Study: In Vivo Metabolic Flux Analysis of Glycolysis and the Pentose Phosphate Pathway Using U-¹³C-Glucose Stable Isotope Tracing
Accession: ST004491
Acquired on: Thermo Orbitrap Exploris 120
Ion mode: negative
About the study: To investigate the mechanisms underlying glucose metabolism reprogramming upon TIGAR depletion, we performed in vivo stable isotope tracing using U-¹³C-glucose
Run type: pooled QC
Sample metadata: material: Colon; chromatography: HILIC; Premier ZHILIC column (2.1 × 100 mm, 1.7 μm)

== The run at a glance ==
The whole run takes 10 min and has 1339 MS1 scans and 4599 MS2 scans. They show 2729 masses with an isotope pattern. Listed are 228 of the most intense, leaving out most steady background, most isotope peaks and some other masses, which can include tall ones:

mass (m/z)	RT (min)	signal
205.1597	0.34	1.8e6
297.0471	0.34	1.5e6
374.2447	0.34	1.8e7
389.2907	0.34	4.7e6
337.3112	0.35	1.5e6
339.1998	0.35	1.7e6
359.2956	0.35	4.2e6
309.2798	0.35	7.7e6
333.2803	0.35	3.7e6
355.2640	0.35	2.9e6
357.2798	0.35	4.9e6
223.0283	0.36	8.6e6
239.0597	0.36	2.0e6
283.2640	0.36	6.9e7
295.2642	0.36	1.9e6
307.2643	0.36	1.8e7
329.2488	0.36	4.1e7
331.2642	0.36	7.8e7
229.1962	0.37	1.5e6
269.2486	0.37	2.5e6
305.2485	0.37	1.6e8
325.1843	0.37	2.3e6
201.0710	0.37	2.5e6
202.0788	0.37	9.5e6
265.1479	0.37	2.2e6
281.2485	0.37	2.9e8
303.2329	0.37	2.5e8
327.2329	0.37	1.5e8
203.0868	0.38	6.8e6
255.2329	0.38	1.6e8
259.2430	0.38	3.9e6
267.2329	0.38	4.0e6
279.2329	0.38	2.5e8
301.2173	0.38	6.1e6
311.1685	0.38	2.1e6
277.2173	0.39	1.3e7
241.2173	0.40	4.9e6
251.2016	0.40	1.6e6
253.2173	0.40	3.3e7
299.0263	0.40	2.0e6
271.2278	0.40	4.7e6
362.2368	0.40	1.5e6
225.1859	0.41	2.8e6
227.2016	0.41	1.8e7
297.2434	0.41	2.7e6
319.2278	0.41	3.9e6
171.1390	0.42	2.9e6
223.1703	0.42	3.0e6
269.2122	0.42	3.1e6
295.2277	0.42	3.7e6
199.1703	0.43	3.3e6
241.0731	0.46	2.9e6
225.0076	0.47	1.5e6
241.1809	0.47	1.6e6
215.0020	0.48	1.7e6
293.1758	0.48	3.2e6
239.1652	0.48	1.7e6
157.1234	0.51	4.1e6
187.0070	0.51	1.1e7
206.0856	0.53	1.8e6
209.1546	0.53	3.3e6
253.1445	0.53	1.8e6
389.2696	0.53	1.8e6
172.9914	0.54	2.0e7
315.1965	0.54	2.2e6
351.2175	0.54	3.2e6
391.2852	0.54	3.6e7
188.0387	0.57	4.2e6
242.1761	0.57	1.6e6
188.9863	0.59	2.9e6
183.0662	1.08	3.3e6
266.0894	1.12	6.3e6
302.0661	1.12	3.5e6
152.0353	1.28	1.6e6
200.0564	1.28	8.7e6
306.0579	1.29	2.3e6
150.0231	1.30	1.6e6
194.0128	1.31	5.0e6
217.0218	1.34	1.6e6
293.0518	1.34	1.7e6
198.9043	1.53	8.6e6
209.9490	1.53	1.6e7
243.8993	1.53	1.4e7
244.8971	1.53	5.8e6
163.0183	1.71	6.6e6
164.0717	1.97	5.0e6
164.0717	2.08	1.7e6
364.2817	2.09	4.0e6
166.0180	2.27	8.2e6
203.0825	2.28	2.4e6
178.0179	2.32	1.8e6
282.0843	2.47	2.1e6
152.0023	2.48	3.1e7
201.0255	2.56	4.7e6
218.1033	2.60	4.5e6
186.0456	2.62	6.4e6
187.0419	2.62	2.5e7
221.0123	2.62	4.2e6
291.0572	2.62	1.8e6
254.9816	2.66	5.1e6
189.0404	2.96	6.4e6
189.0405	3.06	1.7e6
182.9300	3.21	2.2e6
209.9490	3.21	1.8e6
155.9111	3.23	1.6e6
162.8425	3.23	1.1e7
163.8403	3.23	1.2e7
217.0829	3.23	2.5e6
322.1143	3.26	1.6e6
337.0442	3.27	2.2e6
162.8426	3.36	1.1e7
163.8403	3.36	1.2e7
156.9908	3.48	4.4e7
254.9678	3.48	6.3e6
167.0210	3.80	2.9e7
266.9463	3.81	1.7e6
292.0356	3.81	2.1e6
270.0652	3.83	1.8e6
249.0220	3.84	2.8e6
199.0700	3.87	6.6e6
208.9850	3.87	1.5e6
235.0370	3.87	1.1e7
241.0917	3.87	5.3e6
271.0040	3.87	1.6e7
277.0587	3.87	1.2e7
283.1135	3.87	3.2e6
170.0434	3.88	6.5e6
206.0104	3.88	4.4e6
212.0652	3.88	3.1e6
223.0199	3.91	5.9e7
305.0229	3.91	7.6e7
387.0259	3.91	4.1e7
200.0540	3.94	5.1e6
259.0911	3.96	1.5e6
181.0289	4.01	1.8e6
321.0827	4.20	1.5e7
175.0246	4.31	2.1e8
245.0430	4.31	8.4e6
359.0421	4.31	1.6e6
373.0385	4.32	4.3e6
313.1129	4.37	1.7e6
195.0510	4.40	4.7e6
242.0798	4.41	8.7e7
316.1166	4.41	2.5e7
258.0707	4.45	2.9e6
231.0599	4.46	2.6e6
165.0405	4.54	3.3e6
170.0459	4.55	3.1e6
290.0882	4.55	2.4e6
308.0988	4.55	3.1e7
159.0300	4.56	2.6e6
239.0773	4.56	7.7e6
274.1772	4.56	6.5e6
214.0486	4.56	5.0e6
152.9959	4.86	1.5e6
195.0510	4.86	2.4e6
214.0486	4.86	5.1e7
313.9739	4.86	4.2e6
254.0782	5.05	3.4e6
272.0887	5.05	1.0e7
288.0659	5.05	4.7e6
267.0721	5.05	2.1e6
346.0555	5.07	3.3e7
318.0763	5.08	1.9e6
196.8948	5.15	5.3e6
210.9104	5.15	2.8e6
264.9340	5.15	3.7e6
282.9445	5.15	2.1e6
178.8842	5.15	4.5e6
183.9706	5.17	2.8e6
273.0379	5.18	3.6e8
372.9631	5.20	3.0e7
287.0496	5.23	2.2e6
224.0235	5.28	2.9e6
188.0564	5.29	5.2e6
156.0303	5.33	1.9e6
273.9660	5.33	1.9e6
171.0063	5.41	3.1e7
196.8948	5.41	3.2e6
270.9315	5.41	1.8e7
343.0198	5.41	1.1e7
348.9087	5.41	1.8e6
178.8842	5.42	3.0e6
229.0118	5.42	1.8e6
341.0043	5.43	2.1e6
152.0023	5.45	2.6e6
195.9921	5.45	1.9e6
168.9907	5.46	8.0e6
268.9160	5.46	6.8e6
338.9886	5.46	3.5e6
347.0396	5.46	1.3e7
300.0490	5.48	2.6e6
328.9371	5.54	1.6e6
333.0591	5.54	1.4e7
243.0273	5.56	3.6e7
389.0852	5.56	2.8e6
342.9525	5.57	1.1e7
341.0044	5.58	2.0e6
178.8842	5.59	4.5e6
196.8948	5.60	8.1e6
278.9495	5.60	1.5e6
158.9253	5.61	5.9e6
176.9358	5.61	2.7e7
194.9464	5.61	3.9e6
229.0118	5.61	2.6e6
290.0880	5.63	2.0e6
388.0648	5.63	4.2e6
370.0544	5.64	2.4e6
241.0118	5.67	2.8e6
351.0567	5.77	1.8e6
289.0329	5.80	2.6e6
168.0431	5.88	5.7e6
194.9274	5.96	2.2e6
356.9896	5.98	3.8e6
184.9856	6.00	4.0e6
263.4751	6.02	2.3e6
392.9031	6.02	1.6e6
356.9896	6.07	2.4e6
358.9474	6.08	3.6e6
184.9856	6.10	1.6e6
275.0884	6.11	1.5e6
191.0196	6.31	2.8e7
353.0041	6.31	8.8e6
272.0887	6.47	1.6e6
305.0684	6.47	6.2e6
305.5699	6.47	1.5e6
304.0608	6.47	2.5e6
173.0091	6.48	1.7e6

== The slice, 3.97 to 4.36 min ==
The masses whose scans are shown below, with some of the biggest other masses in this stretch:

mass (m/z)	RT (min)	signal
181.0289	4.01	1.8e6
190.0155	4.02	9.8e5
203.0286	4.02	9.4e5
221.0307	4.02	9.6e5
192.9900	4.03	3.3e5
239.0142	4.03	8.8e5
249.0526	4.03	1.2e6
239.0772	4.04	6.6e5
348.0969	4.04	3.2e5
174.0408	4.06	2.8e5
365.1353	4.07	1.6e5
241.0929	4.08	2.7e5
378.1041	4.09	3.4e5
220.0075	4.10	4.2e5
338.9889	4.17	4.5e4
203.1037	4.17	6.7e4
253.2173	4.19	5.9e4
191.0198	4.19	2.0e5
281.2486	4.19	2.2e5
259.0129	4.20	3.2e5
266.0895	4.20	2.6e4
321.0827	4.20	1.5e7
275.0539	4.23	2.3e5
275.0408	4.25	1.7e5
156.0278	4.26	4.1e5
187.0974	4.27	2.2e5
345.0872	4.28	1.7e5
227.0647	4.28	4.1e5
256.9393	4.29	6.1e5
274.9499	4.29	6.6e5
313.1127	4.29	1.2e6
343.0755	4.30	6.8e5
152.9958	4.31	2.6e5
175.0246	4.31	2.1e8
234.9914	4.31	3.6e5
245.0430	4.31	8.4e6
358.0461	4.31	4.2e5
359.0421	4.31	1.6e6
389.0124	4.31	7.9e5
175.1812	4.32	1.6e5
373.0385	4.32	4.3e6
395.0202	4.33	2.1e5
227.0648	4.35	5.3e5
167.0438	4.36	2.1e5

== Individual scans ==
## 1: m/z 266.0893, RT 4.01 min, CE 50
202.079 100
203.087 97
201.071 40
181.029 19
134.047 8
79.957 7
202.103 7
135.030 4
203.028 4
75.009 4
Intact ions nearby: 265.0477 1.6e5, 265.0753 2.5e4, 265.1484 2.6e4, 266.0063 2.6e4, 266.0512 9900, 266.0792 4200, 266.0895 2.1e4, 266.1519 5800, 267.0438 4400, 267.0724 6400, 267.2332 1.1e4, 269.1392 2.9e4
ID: Ion formula probably C10H12N5O4-. Much of the strong signal is not assigned to this ion. The spectrum may be mixed.

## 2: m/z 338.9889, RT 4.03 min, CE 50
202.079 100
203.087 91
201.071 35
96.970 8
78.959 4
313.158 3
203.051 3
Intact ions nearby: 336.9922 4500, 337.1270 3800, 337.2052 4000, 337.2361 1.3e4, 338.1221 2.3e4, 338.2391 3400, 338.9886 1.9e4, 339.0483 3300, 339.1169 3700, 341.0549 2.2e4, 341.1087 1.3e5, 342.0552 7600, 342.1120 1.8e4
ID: Ion formula probably C6H13O12P2-. Much of the strong signal is not assigned to this ion.

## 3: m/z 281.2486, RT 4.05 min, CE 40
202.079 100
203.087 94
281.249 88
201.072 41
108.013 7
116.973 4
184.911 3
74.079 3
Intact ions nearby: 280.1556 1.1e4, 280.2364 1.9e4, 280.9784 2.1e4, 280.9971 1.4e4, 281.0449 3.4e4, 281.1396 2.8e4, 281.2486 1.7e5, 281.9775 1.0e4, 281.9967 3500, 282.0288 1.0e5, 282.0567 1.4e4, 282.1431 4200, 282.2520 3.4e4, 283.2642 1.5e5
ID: Composition C18H33O2-; not identified further. Much of the strong signal is not assigned to this ion.

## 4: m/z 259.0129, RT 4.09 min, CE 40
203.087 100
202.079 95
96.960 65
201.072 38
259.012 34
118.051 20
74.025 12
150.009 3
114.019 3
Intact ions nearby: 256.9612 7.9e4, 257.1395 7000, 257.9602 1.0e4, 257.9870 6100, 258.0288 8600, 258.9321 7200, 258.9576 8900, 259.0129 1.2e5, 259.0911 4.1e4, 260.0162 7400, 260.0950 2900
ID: Ion C6H11O9S-, likely [M-H]- of C6H12O9S; structure open. Much of the strong signal is not assigned to this ion.

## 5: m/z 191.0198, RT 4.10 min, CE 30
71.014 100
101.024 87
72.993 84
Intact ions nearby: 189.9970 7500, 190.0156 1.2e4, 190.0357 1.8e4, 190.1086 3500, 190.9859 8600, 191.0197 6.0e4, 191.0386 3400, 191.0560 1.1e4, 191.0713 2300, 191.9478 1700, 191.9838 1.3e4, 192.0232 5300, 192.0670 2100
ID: Ion C6H7O7-, likely [M-H]- of C6H8O7; structure open.
Chance of each structure for C6H8O7 [M-H]-: 0.37 Glucaro-1,4-lactone, O=C1OC(C(O)C(=O)O)C(O)C1O; 0.03 O=C(O)C(O)C(=O)C(O)C(=O)CO (in silico); 0.60 something else
Peak assignments: m/z 101.024 C4H5O3- (C2H2O4 lost); m/z 72.993 C2HO3- (C4H6O4 lost); m/z 71.014 C3H3O2- (C3H4O5 lost)

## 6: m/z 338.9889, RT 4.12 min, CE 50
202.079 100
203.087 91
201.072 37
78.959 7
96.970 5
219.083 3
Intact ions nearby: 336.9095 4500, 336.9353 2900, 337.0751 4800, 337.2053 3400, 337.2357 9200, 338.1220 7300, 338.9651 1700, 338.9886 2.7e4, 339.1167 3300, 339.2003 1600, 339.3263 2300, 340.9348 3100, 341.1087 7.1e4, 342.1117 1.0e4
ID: Ion formula probably C6H13O12P2-. Much of the strong signal is not assigned to this ion.

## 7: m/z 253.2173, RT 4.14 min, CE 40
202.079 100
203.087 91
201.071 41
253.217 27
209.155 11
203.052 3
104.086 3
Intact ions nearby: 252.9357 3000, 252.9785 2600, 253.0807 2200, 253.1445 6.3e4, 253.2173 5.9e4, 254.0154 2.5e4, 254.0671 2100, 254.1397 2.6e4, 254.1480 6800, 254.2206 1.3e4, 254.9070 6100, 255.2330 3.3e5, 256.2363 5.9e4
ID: Ion C16H29O2-, likely [M-H]- of C16H30O2; structure open. Much of the strong signal is not assigned to this ion. The spectrum may be mixed.

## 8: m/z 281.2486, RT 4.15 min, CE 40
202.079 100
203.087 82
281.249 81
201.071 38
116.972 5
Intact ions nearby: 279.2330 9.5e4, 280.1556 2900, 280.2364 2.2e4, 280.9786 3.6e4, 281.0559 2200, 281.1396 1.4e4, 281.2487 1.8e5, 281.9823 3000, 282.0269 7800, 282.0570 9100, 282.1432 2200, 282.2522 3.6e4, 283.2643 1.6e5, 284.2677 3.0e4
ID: Composition C18H33O2-; not identified further. Much of the strong signal is not assigned to this ion.

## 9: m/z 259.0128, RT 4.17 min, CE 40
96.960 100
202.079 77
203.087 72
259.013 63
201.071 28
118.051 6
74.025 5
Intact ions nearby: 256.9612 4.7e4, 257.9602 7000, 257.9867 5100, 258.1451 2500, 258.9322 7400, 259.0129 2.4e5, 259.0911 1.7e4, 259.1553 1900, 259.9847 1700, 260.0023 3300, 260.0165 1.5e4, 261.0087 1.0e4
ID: Ion C6H11O9S-, likely [M-H]- of C6H12O9S; structure open. Much of the strong signal is not assigned to this ion.

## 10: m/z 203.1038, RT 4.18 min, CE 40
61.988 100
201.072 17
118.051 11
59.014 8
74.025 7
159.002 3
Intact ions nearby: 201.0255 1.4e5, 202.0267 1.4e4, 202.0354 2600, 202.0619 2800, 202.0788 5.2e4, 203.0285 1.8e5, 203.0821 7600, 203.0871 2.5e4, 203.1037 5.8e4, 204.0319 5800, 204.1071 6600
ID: Composition C8H15N2O4-; not identified further. Class: Carboxylic acids and derivatives.
Peak assignments: m/z 118.051 C4H8NO3- (C4H7NO lost); m/z 74.025 C2H4NO2- (C6H11NO2 lost); m/z 59.014 C2H3O2- (C6H12N2O2 lost)

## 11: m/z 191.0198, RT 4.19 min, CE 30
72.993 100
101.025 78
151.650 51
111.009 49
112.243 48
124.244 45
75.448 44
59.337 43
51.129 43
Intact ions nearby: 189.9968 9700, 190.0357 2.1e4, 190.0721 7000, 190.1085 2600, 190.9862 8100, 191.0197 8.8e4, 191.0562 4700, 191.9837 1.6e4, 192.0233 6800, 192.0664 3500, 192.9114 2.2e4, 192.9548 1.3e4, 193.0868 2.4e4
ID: Ion C6H7O7-, likely [M-H]- of C6H8O7; structure open. Much of the strong signal is not assigned to this ion.

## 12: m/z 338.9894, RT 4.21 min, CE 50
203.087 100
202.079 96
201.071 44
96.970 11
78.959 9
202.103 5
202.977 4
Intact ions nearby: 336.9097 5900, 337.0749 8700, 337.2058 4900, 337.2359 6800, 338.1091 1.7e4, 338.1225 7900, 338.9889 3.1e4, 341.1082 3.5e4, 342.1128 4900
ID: Ion formula probably C6H13O12P2-. Much of the strong signal is not assigned to this ion.

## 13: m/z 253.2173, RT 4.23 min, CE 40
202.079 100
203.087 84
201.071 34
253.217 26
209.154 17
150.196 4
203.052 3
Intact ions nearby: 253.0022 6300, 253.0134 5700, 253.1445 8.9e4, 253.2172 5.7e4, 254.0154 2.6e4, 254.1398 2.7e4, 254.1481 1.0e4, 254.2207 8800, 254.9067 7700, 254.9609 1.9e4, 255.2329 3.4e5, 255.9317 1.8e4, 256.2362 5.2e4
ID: Ion C16H29O2-, likely [M-H]- of C16H30O2; structure open. Much of the strong signal is not assigned to this ion. The spectrum may be mixed.

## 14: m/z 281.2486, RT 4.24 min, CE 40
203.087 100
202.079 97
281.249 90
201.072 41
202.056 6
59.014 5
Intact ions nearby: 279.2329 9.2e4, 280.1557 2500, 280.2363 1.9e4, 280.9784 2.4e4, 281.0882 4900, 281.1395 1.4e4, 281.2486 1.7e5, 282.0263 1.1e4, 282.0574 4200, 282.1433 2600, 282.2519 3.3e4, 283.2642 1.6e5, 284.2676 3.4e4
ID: Composition C18H33O2-; not identified further. Much of the strong signal is not assigned to this ion.

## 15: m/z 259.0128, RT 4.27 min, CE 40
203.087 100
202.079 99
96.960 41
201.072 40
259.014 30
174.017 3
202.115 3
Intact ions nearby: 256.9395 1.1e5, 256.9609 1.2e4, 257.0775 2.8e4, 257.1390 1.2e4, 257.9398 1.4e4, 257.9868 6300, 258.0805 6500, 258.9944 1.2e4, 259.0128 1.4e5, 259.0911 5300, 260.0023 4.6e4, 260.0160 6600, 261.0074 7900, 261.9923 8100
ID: Ion C6H11O9S-, likely [M-H]- of C6H12O9S; structure open. Much of the strong signal is not assigned to this ion.

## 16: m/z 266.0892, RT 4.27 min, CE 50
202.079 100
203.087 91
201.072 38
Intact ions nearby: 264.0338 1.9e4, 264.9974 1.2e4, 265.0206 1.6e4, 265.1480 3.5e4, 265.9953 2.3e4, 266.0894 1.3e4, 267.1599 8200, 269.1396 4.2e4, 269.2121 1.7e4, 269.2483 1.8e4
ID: Ion formula probably C10H12N5O4-. Much of the strong signal is not assigned to this ion. The spectrum may be mixed.

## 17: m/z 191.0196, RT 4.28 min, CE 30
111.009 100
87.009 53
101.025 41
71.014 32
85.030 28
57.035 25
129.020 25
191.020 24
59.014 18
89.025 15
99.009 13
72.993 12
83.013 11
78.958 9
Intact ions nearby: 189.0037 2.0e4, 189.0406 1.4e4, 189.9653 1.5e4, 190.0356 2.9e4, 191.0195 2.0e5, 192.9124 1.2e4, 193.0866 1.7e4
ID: Ion C6H7O7-, likely [M-H]- of C6H8O7; structure open.
Chance of each structure for C6H8O7 [M-H]-: 0.38 O=C(O)C(=O)C(=O)C(O)C(O)CO; 0.62 something else
Peak assignments: m/z 191.020 C6H7O7- precursor; m/z 129.020 C5H5O4- (CH2O3 lost); m/z 111.009 C5H3O3- (CH4O4 lost); m/z 101.025 C4H5O3- (C2H2O4 lost); m/z 99.009 C4H3O3- (C2H4O4 lost); m/z 89.025 C3H5O3- (C3H2O4 lost); m/z 87.009 C3H3O3- (C3H4O4 lost); m/z 85.030 C4H5O2- (C2H2O5 lost); m/z 83.013 C4H3O2- (C2H4O5 lost); m/z 72.993 C2HO3- (C4H6O4 lost); m/z 71.014 C3H3O2- (C3H4O5 lost); m/z 59.014 C2H3O2- (C4H4O5 lost); m/z 57.035 C3H5O- (C3H2O6 lost)

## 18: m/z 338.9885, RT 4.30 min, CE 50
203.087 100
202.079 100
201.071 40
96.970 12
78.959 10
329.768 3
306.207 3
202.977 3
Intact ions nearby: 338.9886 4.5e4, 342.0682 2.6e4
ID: Ion formula probably C6H13O12P2-. Much of the strong signal is not assigned to this ion.

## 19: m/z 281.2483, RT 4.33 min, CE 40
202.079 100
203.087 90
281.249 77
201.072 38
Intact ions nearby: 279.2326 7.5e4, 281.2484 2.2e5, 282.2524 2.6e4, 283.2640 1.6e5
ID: Composition C18H33O2-; not identified further. Much of the strong signal is not assigned to this ion.

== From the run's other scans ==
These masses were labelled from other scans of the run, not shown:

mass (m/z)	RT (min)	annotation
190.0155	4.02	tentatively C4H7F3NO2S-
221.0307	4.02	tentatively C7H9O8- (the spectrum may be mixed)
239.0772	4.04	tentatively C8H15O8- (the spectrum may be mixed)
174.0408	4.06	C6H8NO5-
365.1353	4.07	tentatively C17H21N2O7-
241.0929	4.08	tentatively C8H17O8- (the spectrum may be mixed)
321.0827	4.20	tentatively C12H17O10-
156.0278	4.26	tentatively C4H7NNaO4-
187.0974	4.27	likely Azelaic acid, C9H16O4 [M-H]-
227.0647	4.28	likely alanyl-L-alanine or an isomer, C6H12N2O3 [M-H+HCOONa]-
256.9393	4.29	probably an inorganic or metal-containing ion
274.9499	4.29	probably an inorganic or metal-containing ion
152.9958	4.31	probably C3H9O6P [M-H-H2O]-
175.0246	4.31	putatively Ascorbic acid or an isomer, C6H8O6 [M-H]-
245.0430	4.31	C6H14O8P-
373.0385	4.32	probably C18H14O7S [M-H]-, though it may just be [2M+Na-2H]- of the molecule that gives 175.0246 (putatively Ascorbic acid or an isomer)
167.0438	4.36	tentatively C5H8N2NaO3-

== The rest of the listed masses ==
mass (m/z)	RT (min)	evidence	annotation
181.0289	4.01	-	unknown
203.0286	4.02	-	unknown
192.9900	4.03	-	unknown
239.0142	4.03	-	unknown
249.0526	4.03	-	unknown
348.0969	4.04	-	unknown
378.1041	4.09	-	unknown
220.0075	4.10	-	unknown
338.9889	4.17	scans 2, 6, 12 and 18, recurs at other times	tentatively C6H13O12P2- (the spectrum may be mixed) (perhaps background, or a peak's tail)
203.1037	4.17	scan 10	C8H15N2O4-
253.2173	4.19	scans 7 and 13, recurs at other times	probably C16H30O2 [M-H]- (the spectrum may be mixed) (perhaps background, or a peak's tail)
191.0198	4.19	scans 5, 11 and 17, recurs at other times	probably C6H8O7 [M-H]- (perhaps background, or a peak's tail)
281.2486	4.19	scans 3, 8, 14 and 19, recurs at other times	probably C18H33O2- (the spectrum may be mixed) (perhaps background, or a peak's tail)
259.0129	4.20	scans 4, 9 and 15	probably C6H12O9S [M-H]- (the spectrum may be mixed)
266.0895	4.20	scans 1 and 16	tentatively C10H12N5O4- (the spectrum may be mixed)
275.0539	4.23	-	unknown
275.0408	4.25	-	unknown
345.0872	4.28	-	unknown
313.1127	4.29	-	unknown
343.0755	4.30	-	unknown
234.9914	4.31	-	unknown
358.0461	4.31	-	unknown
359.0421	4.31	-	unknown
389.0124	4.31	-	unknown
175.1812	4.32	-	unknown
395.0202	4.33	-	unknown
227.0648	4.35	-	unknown